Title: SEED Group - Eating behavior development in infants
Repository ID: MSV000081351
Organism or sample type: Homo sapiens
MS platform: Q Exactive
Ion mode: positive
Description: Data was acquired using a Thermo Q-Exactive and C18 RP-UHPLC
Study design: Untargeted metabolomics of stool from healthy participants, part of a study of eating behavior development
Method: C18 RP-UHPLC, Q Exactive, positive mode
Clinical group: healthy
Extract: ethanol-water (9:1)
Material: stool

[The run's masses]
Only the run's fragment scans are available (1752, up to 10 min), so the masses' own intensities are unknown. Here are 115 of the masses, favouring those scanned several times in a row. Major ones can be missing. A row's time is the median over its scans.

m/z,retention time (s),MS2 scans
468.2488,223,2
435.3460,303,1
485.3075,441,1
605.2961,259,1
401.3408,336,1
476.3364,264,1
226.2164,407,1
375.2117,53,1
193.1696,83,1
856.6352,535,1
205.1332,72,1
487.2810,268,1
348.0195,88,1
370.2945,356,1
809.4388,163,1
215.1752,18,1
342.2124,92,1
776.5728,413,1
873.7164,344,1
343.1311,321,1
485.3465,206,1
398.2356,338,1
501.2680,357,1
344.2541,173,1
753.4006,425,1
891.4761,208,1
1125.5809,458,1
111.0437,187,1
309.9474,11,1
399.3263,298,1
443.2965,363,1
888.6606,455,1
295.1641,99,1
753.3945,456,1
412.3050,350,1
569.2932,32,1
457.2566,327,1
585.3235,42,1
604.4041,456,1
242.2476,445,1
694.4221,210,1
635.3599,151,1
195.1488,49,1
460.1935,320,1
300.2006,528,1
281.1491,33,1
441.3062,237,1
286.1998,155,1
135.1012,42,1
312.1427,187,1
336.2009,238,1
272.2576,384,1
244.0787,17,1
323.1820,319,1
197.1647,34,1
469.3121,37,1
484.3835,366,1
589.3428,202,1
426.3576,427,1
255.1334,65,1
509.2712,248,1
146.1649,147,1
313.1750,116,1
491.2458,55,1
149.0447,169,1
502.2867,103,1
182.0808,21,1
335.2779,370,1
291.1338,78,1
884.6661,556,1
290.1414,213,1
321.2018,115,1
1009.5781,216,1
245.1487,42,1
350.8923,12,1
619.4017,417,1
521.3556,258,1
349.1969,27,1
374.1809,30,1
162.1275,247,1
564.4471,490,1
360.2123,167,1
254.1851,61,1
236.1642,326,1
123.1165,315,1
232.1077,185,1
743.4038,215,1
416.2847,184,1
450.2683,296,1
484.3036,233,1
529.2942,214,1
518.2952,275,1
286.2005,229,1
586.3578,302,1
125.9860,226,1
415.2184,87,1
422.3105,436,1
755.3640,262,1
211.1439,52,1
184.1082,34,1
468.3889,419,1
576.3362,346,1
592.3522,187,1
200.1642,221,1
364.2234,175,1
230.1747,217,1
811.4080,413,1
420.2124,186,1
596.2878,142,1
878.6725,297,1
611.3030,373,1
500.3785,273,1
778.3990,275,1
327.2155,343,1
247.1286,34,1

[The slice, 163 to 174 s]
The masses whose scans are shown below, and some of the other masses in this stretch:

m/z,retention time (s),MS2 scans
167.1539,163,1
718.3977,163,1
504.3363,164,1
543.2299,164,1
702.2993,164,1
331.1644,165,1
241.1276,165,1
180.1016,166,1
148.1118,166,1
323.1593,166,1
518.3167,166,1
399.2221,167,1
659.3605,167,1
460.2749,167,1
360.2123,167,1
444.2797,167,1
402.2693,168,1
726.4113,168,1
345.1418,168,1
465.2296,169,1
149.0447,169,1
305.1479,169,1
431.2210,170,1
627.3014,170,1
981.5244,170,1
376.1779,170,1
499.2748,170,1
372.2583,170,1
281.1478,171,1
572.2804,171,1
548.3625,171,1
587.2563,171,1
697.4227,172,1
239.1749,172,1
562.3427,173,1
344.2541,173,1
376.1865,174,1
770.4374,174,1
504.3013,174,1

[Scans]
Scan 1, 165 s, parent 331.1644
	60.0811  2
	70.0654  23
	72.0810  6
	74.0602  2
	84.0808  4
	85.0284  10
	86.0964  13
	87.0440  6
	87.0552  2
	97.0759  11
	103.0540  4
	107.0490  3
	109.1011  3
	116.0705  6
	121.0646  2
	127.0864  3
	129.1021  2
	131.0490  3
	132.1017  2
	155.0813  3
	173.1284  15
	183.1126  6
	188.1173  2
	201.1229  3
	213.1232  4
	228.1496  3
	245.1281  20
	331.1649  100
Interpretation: Ion C18H23N2O4+, likely [M+H]+ of C18H22N2O4; structure open. This scan alone may not settle the call. Estimated probability 0.86.
Assigned peaks: 331.1649 C18H23N2O4+ precursor; 245.1281 C14H17N2O2+ loss of C4H6O2; 213.1232 C10H17N2O3+ loss of C8H6O; 201.1229 C9H17N2O3+ loss of C9H6O; 183.1126 C9H15N2O2+ loss of C9H8O2; 173.1284 C8H17N2O2+ loss of C10H6O2; 155.0813 C7H11N2O2+ loss of C11H12O2; 132.1017 C6H14NO2+ loss of C12H9NO2; 131.0490 C9H7O+; 129.1021 C6H13N2O+; 127.0864 C6H11N2O+; 121.0646 C8H9O+; 116.0705 C5H10NO2+; 109.1011 C8H13+; 107.0490 C7H7O+; 103.0540 C8H7+; 97.0759 C5H9N2+; 87.0552 C3H7N2O+; 87.0440 C4H7O2+; 86.0964 C5H12N+; 85.0284 C4H5O2+; 84.0808 C5H10N+; 74.0602 C3H8NO+; 72.0810 C4H10N+; 70.0654 C4H8N+; 60.0811 C3H10N+

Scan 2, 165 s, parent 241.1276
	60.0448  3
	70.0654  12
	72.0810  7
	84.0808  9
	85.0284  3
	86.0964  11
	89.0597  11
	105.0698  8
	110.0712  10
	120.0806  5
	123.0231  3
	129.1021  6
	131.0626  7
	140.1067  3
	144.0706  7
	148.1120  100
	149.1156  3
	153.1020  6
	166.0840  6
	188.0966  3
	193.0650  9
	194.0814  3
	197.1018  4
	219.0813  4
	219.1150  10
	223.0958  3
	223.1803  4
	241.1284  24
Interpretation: By mass alone: 153.1020 C8H13N2O+, 129.1021 C6H13N2O+, 110.0712 C5H8N3+, 105.0698 C8H9+, 89.0597 C4H9O2+, 86.0964 C5H12N+, 84.0808 C5H10N+, 72.0810 C4H10N+, 70.0654 C4H8N+.

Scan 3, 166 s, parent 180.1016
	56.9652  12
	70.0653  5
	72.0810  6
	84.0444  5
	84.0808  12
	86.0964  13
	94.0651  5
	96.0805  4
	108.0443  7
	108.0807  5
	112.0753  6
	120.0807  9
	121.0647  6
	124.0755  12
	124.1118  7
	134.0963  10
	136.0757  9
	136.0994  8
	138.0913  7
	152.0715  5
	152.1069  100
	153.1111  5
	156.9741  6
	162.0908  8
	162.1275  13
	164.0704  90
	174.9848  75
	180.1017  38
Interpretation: Ion C10H14NO2+, likely [M+H]+ of C10H13NO2; structure open. Estimated probability 0.85.
Assigned peaks: 180.1017 C10H14NO2+ precursor; 164.0704 C9H10NO2+ loss of CH4; 162.0908 C10H12NO+ loss of H2O; 152.1069 C9H14NO+ loss of CO; 138.0913 C8H12NO+ loss of C2H2O; 136.0757 C8H10NO+ loss of C2H4O; 134.0963 C9H12N+ loss of CH2O2; 124.1118 C8H14N+ loss of C2O2; 124.0755 C7H10NO+ loss of C3H4O; 121.0647 C8H9O+ loss of C2H5NO; 120.0807 C8H10N+ loss of C2H4O2; 112.0753 C6H10NO+ loss of C4H4O; 108.0807 C7H10N+ loss of C3H4O2; 108.0443 C6H6NO+ loss of C4H8O; 96.0805 C6H10N+ loss of C4H4O2; 94.0651 C6H8N+ loss of C4H6O2; 84.0808 C5H10N+ loss of C5H4O2; 84.0444 C4H6NO+ loss of C6H8O; 72.0810 C4H10N+ loss of C6H4O2; 70.0653 C4H8N+ loss of C6H6O2
Chance of each structure for C10H13NO2 [M+H]+: 0.14 fusaric acid, CCCCc1ccc(C(=O)O)nc1; 0.86 none of these

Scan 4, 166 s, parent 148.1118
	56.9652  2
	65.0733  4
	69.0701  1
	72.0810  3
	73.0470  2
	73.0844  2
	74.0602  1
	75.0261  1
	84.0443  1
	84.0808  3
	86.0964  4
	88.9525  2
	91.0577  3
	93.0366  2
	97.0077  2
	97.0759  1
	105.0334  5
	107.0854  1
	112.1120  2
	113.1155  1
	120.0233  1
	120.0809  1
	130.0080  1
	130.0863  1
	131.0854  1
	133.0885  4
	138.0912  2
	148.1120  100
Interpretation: Ion formula probably C10H14N+.

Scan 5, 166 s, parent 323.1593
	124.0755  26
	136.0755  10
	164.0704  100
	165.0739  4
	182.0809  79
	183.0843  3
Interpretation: Ion formula probably C16H23N2O5+. Estimated probability 0.51.
Assigned peaks: 182.0809 C9H12NO3+ loss of C7H11NO2; 164.0704 C9H10NO2+ loss of C7H13NO3; 136.0755 C8H10NO+ loss of C8H13NO4; 124.0755 C7H10NO+ loss of C9H13NO4

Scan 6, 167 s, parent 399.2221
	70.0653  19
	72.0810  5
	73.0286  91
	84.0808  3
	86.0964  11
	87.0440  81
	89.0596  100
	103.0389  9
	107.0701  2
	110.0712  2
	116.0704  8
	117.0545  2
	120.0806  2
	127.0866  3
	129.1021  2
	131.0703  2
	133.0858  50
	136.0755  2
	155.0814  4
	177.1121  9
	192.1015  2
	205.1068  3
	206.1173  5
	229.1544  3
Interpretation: By mass alone: 133.0858 C6H13O3+, 116.0704 C5H10NO2+, 103.0389 C4H7O3+, 89.0596 C4H9O2+, 87.0440 C4H7O2+, 86.0964 C5H12N+, 73.0286 C3H5O2+, 72.0810 C4H10N+, 70.0653 C4H8N+. Often a marker: 133.0858 (polyethylene glycol unit), 89.0596 (polyethylene glycol unit), 70.0653 (proline immonium); isomers are possible.

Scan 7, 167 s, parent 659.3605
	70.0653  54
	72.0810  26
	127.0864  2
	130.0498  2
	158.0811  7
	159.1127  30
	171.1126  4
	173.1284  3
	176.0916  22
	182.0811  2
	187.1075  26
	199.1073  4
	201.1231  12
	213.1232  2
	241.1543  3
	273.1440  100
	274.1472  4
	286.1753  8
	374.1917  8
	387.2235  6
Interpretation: Ion formula probably C29H51N6O11+. This spectrum alone may not be enough to confirm it. Estimated probability 0.55.
Assigned peaks: 374.1917 C16H28N3O7+; 286.1753 C13H24N3O4+; 273.1440 C12H21N2O5+; 201.1231 C9H17N2O3+; 187.1075 C8H15N2O3+; 176.0916 C7H14NO4+; 171.1126 C8H15N2O2+; 159.1127 C7H15N2O2+; 158.0811 C7H12NO3+; 72.0810 C4H10N+; 70.0653 C4H8N+

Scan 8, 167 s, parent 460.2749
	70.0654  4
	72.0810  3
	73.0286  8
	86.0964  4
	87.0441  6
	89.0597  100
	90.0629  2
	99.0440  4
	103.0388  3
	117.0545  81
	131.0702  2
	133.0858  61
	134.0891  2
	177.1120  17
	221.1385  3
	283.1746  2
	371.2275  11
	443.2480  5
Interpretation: Likely COC(=O)COCCOCCOCCOCCOCCOCCOCCOCCO (C19H38O11, [M+NH4]+). Estimated probability 0.72. Likely class: Carboxylic acids and derivatives.
Assigned peaks: 443.2480 C19H39O11+ loss of NH3; 371.2275 C16H35O9+ loss of C3H7NO2; 177.1120 C8H17O4+ (*CCOCCOCCOCCO); 133.0858 C6H13O3+ (*CCOCCOCCO); 117.0545 C5H9O3+; 89.0597 C4H9O2+ (*CCOCCO); 87.0441 C4H7O2+; 73.0286 C3H5O2+
Chance of each structure for C19H38O11 [M+NH4]+: 0.72 COC(=O)COCCOCCOCCOCCOCCOCCOCCOCCO; 0.05 O=C(O)CCOCCOCCOCCOCCOCCOCCOCCOCCO; 0.23 none of these

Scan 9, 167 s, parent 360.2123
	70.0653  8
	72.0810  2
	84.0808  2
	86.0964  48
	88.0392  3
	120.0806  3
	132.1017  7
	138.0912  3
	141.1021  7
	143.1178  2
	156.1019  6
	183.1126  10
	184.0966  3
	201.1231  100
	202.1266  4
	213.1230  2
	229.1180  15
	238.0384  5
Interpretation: Ion C16H30N3O6+, likely [M+H]+ of C16H29N3O6; structure open. Estimated probability 0.99. Likely class: Polypeptides.
Assigned peaks: 229.1180 C10H17N2O4+ loss of C6H13NO2; 201.1231 C9H17N2O3+ loss of C7H13NO3; 183.1126 C9H15N2O2+ loss of C7H15NO4; 156.1019 C8H14NO2+; 141.1021 C7H13N2O+; 132.1017 C6H14NO2+; 86.0964 C5H12N+; 70.0653 C4H8N+
Chance of each structure for C16H29N3O6 [M+H]+: 0.11 Asp-Ile-Ile, CCC(C)C(NC(=O)C(NC(=O)C(N)CC(=O)O)C(C)CC)C(=O)O; 0.08 Asp-Leu-Ile, CCC(C)C(NC(=O)C(CC(C)C)NC(=O)C(N)CC(=O)O)C(=O)O; 0.07 Asp-Leu-Leu, CC(C)CC(NC(=O)C(CC(C)C)NC(=O)C(N)CC(=O)O)C(=O)O; 0.07 Asp-Ile-Leu, CCC(C)C(NC(=O)C(N)CC(=O)O)C(=O)NC(CC(C)C)C(=O)O; 0.67 none of these

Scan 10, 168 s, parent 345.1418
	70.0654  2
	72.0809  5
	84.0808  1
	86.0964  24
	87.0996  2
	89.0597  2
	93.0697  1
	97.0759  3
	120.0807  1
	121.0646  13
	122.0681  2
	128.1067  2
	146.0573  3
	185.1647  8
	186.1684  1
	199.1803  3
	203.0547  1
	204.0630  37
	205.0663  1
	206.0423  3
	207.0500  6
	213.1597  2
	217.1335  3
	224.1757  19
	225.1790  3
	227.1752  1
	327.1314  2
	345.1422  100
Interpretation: By mass alone: 128.1067 C7H14NO+, 121.0646 C8H9O+, 97.0759 C5H9N2+, 89.0597 C4H9O2+, 86.0964 C5H12N+, 72.0809 C4H10N+, 70.0654 C4H8N+. Often a marker: 86.0964 (leucine or isoleucine immonium); isomers are possible.

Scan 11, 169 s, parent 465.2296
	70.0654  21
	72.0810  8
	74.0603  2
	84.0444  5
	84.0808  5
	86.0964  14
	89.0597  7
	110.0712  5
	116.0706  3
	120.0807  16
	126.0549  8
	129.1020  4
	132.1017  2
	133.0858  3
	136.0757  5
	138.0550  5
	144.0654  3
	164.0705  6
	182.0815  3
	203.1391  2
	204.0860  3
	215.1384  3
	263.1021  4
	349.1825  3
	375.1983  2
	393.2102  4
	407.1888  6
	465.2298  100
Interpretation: Elutes with scan 8, and together they fit one molecule, C19H38O11, as [M+NH4]+ there and [M+Na]+ here. From this scan alone: By mass alone: 144.0654 C6H10NO3+, 138.0550 C7H8NO2+, 136.0757 C8H10NO+, 133.0858 C6H13O3+, 132.1017 C6H14NO2+, 129.1020 C6H13N2O+, 126.0549 C6H8NO2+, 120.0807 C8H10N+, 116.0706 C5H10NO2+, 110.0712 C5H8N3+, 89.0597 C4H9O2+, 86.0964 C5H12N+, 84.0808 C5H10N+, 84.0444 C4H6NO+, 74.0603 C3H8NO+, 72.0810 C4H10N+, 70.0654 C4H8N+. Often a marker: 136.0757 (tyrosine immonium), 133.0858 (polyethylene glycol unit), 120.0807 (phenylalanine immonium); isomers are possible. Candidate ion formulas, none certain: C17H33N6O9+, score 0.09.

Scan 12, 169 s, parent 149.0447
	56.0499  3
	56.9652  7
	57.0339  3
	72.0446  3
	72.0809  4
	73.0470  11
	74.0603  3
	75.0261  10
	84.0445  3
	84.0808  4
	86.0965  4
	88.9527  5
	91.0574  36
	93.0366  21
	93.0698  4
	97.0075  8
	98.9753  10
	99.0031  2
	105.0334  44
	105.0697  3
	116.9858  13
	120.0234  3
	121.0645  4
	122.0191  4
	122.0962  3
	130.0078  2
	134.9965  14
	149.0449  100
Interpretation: By mass alone: 84.0445 C4H6NO+, 72.0446 C3H6NO+, 57.0339 C3H5O+, 56.0499 C3H6N+.

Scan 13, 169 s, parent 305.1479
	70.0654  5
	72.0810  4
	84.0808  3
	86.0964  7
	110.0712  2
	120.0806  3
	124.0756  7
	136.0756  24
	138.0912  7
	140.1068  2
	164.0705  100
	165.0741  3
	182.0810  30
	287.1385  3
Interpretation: The ion is C16H21N2O4+. Estimated probability 0.99.
Assigned peaks: 182.0810 C9H12NO3+ loss of C7H9NO; 164.0705 C9H10NO2+ loss of C7H11NO2; 138.0912 C8H12NO+ loss of C8H9NO3; 136.0756 C8H10NO+ loss of C8H11NO3; 124.0756 C7H10NO+ loss of C9H11NO3; 86.0964 C5H12N+; 72.0810 C4H10N+; 70.0654 C4H8N+

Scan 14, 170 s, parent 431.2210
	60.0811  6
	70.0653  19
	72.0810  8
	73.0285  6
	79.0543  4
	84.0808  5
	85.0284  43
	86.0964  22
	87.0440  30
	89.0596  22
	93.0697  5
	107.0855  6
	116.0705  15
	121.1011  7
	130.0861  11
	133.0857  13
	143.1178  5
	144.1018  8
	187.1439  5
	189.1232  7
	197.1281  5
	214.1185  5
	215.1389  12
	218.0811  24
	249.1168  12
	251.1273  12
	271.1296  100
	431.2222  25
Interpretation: By mass alone: 144.1018 C7H14NO2+, 133.0857 C6H13O3+, 130.0861 C6H12NO2+, 121.1011 C9H13+, 116.0705 C5H10NO2+, 107.0855 C8H11+, 89.0596 C4H9O2+, 87.0440 C4H7O2+, 86.0964 C5H12N+, 85.0284 C4H5O2+, 84.0808 C5H10N+, 73.0285 C3H5O2+, 72.0810 C4H10N+, 70.0653 C4H8N+, 60.0811 C3H10N+. Often a marker: 89.0596 (polyethylene glycol unit), 86.0964 (leucine or isoleucine immonium), 85.0284 (the acylcarnitine marker); isomers are possible. Candidate ion formulas, none certain: C20H35N2O6S+, score 0.27.

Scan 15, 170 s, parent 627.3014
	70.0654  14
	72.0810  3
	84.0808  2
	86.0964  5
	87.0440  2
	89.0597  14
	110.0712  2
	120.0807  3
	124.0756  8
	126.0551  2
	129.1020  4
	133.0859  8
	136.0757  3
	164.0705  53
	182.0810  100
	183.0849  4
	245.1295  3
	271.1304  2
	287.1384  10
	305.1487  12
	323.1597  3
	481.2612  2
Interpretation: By mass alone: 133.0859 C6H13O3+, 124.0756 C7H10NO+, 89.0597 C4H9O2+, 70.0654 C4H8N+.

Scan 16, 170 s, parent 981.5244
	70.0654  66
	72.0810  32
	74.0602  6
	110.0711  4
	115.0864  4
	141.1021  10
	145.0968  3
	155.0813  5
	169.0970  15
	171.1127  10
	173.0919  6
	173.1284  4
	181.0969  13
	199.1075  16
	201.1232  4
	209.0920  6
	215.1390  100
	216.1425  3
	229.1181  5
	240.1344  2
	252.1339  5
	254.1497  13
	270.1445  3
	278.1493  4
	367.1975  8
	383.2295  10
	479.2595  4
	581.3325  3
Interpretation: Ion formula probably C44H73N10O15+. Estimated probability 0.77.
Assigned peaks: 278.1493 C14H20N3O3+; 254.1497 C12H20N3O3+; 252.1339 C12H18N3O3+; 229.1181 C10H17N2O4+; 215.1390 C10H19N2O3+; 209.0920 C10H13N2O3+; 201.1232 C9H17N2O3+; 199.1075 C9H15N2O3+; 181.0969 C9H13N2O2+; 173.0919 C7H13N2O3+; 171.1127 C8H15N2O2+; 169.0970 C8H13N2O2+; 155.0813 C7H11N2O2+; 141.1021 C7H13N2O+; 74.0602 C3H8NO+; 72.0810 C4H10N+; 70.0654 C4H8N+

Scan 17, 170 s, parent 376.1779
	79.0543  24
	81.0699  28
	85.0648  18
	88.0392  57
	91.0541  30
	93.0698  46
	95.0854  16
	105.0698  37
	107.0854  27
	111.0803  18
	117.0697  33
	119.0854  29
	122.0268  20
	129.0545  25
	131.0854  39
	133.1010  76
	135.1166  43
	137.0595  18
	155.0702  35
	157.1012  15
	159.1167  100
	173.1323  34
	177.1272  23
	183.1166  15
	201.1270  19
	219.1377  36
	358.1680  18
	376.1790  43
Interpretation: Ion formula probably C17H30NO6S+. Estimated probability 0.78.
Assigned peaks: 376.1790 C17H30NO6S+ precursor; 358.1680 C17H28NO5S+ loss of H2O; 219.1377 C14H19O2+; 201.1270 C14H17O+; 183.1166 C14H15+; 177.1272 C12H17O+ loss of C5H13NO5S; 173.1323 C13H17+; 159.1167 C12H15+; 157.1012 C12H13+; 155.0702 C8H11O3+; 137.0595 C8H9O2+; 135.1166 C10H15+; 133.1010 C10H13+; 131.0854 C10H11+; 129.0545 C6H9O3+; 122.0268 C3H8NO2S+; 119.0854 C9H11+; 117.0697 C9H9+; 111.0803 C7H11O+; 107.0854 C8H11+; 105.0698 C8H9+; 95.0854 C7H11+; 93.0698 C7H9+; 91.0541 C7H7+; 88.0392 C3H6NO2+; 85.0648 C5H9O+; 81.0699 C6H9+; 79.0543 C6H7+

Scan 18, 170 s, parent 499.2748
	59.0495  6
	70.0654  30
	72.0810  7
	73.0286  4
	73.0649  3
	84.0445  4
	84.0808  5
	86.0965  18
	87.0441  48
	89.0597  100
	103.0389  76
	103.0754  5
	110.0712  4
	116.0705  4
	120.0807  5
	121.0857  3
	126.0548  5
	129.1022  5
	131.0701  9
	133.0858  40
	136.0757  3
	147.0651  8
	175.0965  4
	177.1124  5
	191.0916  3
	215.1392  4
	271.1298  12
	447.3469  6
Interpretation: By mass alone: 133.0858 C6H13O3+, 131.0701 C6H11O3+, 126.0548 C6H8NO2+, 103.0389 C4H7O3+, 89.0597 C4H9O2+, 87.0441 C4H7O2+, 86.0965 C5H12N+, 72.0810 C4H10N+, 70.0654 C4H8N+, 59.0495 C3H7O+. Often a marker: 133.0858 (polyethylene glycol unit), 89.0597 (polyethylene glycol unit), 86.0965 (leucine or isoleucine immonium); isomers are possible. Candidate ion formulas, none certain: C23H39N4O8+, score 0.09.

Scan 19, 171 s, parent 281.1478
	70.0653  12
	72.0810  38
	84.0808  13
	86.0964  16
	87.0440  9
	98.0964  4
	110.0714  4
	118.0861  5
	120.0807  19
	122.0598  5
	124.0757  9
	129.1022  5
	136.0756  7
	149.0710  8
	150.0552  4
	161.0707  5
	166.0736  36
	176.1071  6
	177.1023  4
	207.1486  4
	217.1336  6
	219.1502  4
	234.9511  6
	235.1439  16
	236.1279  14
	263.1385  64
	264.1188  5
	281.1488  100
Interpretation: Neutral losses: H2O to 263.1385. By mass alone: 136.0756 C8H10NO+, 129.1022 C6H13N2O+, 124.0757 C7H10NO+, 122.0598 C7H8NO+, 120.0807 C8H10N+, 118.0861 C5H12NO2+, 110.0714 C5H8N3+, 98.0964 C6H12N+, 87.0440 C4H7O2+, 86.0964 C5H12N+, 84.0808 C5H10N+, 72.0810 C4H10N+, 70.0653 C4H8N+. Often a marker: 120.0807 (phenylalanine immonium), 86.0964 (leucine or isoleucine immonium), 84.0808 (lysine or pipecolate immonium); isomers are possible.

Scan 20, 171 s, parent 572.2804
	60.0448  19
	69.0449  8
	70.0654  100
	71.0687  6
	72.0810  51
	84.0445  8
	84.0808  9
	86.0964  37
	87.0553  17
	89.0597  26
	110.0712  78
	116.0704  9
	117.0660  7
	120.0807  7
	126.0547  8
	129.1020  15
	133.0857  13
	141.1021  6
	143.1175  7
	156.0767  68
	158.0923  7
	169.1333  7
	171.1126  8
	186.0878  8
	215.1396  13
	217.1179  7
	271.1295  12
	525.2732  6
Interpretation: Candidate ion formulas, none certain: C26H42N3O11+, score 0.52. Top candidate: [M+H]+ of C26H41N3O11. Under C26H42N3O11+: peaks explained: 271.1295 C12H19N2O5+, 217.1179 C9H17N2O4+, 215.1396 C10H19N2O3+, 186.0878 C7H12N3O3+, 171.1126 C8H15N2O2+, 169.1333 C9H17N2O+, 158.0923 C6H12N3O2+, 156.0767 C6H10N3O2+, 143.1175 C7H15N2O+, 141.1021 C7H13N2O+, 133.0857 C6H13O3+, 129.1020 C6H13N2O+, 126.0547 C6H8NO2+, 120.0807 C8H10N+, 117.0660 C4H9N2O2+, 116.0704 C5H10NO2+, 110.0712 C5H8N3+, 89.0597 C4H9O2+, 87.0553 C3H7N2O+, 86.0964 C5H12N+, 84.0808 C5H10N+, 84.0445 C4H6NO+, 72.0810 C4H10N+, 70.0654 C4H8N+, 69.0449 C3H5N2+, 60.0448 C2H6NO+.

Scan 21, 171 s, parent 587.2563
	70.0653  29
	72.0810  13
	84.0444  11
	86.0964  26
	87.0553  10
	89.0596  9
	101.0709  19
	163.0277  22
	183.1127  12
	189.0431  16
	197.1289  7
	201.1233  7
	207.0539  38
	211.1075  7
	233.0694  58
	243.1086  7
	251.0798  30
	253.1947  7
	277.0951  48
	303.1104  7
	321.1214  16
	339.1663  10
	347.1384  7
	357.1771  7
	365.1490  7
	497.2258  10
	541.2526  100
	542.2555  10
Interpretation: Neutral losses: CH2O2 to 541.2526. By mass alone: 101.0709 C4H9N2O+, 89.0596 C4H9O2+, 87.0553 C3H7N2O+, 86.0964 C5H12N+, 84.0444 C4H6NO+, 72.0810 C4H10N+, 70.0653 C4H8N+. Often a marker: 86.0964 (leucine or isoleucine immonium), 70.0653 (proline immonium); isomers are possible.

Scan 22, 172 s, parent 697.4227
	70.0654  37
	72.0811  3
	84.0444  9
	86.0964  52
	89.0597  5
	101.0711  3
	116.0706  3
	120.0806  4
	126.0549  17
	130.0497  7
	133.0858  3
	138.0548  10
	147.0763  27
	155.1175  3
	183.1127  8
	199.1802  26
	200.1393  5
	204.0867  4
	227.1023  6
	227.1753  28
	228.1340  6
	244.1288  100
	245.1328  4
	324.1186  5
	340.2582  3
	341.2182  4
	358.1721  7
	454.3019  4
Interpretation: By mass alone: 147.0763 C5H11N2O3+, 138.0548 C7H8NO2+, 130.0497 C5H8NO3+, 126.0549 C6H8NO2+, 86.0964 C5H12N+, 84.0444 C4H6NO+, 70.0654 C4H8N+. Often a marker: 86.0964 (leucine or isoleucine immonium), 70.0654 (proline immonium); isomers are possible.

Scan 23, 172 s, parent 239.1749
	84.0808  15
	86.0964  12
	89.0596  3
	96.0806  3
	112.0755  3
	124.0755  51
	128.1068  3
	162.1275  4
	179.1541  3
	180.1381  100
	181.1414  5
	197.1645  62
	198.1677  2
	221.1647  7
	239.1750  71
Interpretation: The ion is C13H23N2O2+. Estimated probability 0.98.
Assigned peaks: 239.1750 C13H23N2O2+ precursor; 221.1647 C13H21N2O+ loss of H2O; 197.1645 C11H21N2O+ loss of C2H2O; 180.1381 C11H18NO+ loss of C2H5NO; 124.0755 C7H10NO+ loss of C6H13NO; 86.0964 C5H12N+ loss of C8H11NO2; 84.0808 C5H10N+ loss of C8H13NO2

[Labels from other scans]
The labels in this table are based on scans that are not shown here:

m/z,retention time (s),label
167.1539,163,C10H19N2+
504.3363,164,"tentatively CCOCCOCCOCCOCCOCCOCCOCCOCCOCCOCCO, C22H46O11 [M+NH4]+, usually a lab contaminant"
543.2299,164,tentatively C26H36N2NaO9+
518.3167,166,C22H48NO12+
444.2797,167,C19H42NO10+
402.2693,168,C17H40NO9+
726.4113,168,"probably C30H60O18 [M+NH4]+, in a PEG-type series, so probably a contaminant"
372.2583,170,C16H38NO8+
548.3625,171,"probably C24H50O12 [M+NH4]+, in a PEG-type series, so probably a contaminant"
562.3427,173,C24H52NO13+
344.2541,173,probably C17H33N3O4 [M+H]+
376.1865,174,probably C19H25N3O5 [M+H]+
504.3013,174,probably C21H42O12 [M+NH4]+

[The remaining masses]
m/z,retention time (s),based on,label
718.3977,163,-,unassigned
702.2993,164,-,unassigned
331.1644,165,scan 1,probably C18H22N2O4 [M+H]+
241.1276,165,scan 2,unassigned
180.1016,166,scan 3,probably C10H13NO2 [M+H]+
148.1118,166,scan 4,tentatively C10H14N+
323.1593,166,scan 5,tentatively C16H23N2O5+
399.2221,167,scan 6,unassigned
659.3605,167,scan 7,tentatively C29H51N6O11+
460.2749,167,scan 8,"likely COC(=O)COCCOCCOCCOCCOCCOCCOCCOCCO, C19H38O11 [M+NH4]+, usually a lab contaminant"
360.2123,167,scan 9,probably C16H29N3O6 [M+H]+
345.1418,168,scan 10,unassigned
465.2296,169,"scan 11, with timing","probably [M+Na]+ of the molecule that gives 460.2749 (likely COC(=O)COCCOCCOCCOCCOCCOCCOCCOCCO), usually a lab contaminant"
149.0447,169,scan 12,unassigned
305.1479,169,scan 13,C16H21N2O4+
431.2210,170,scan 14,unassigned
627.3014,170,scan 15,unassigned
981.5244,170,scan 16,tentatively C44H73N10O15+
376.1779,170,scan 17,tentatively C17H30NO6S+
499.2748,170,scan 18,unassigned
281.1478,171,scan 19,unassigned
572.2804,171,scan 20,unassigned
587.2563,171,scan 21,unassigned
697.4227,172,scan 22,unassigned
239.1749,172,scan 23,C13H23N2O2+
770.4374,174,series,"probably a PEG-type polymer or detergent, one of a series with steps of C2H4O"

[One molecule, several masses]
- At 167 s, 2 masses probably come from one molecule, likely COC(=O)COCCOCCOCCOCCOCCOCCOCCOCCO (C19H38O11), usually a lab contaminant: 460.2749 [M+NH4]+ and 465.2296 [M+Na]+.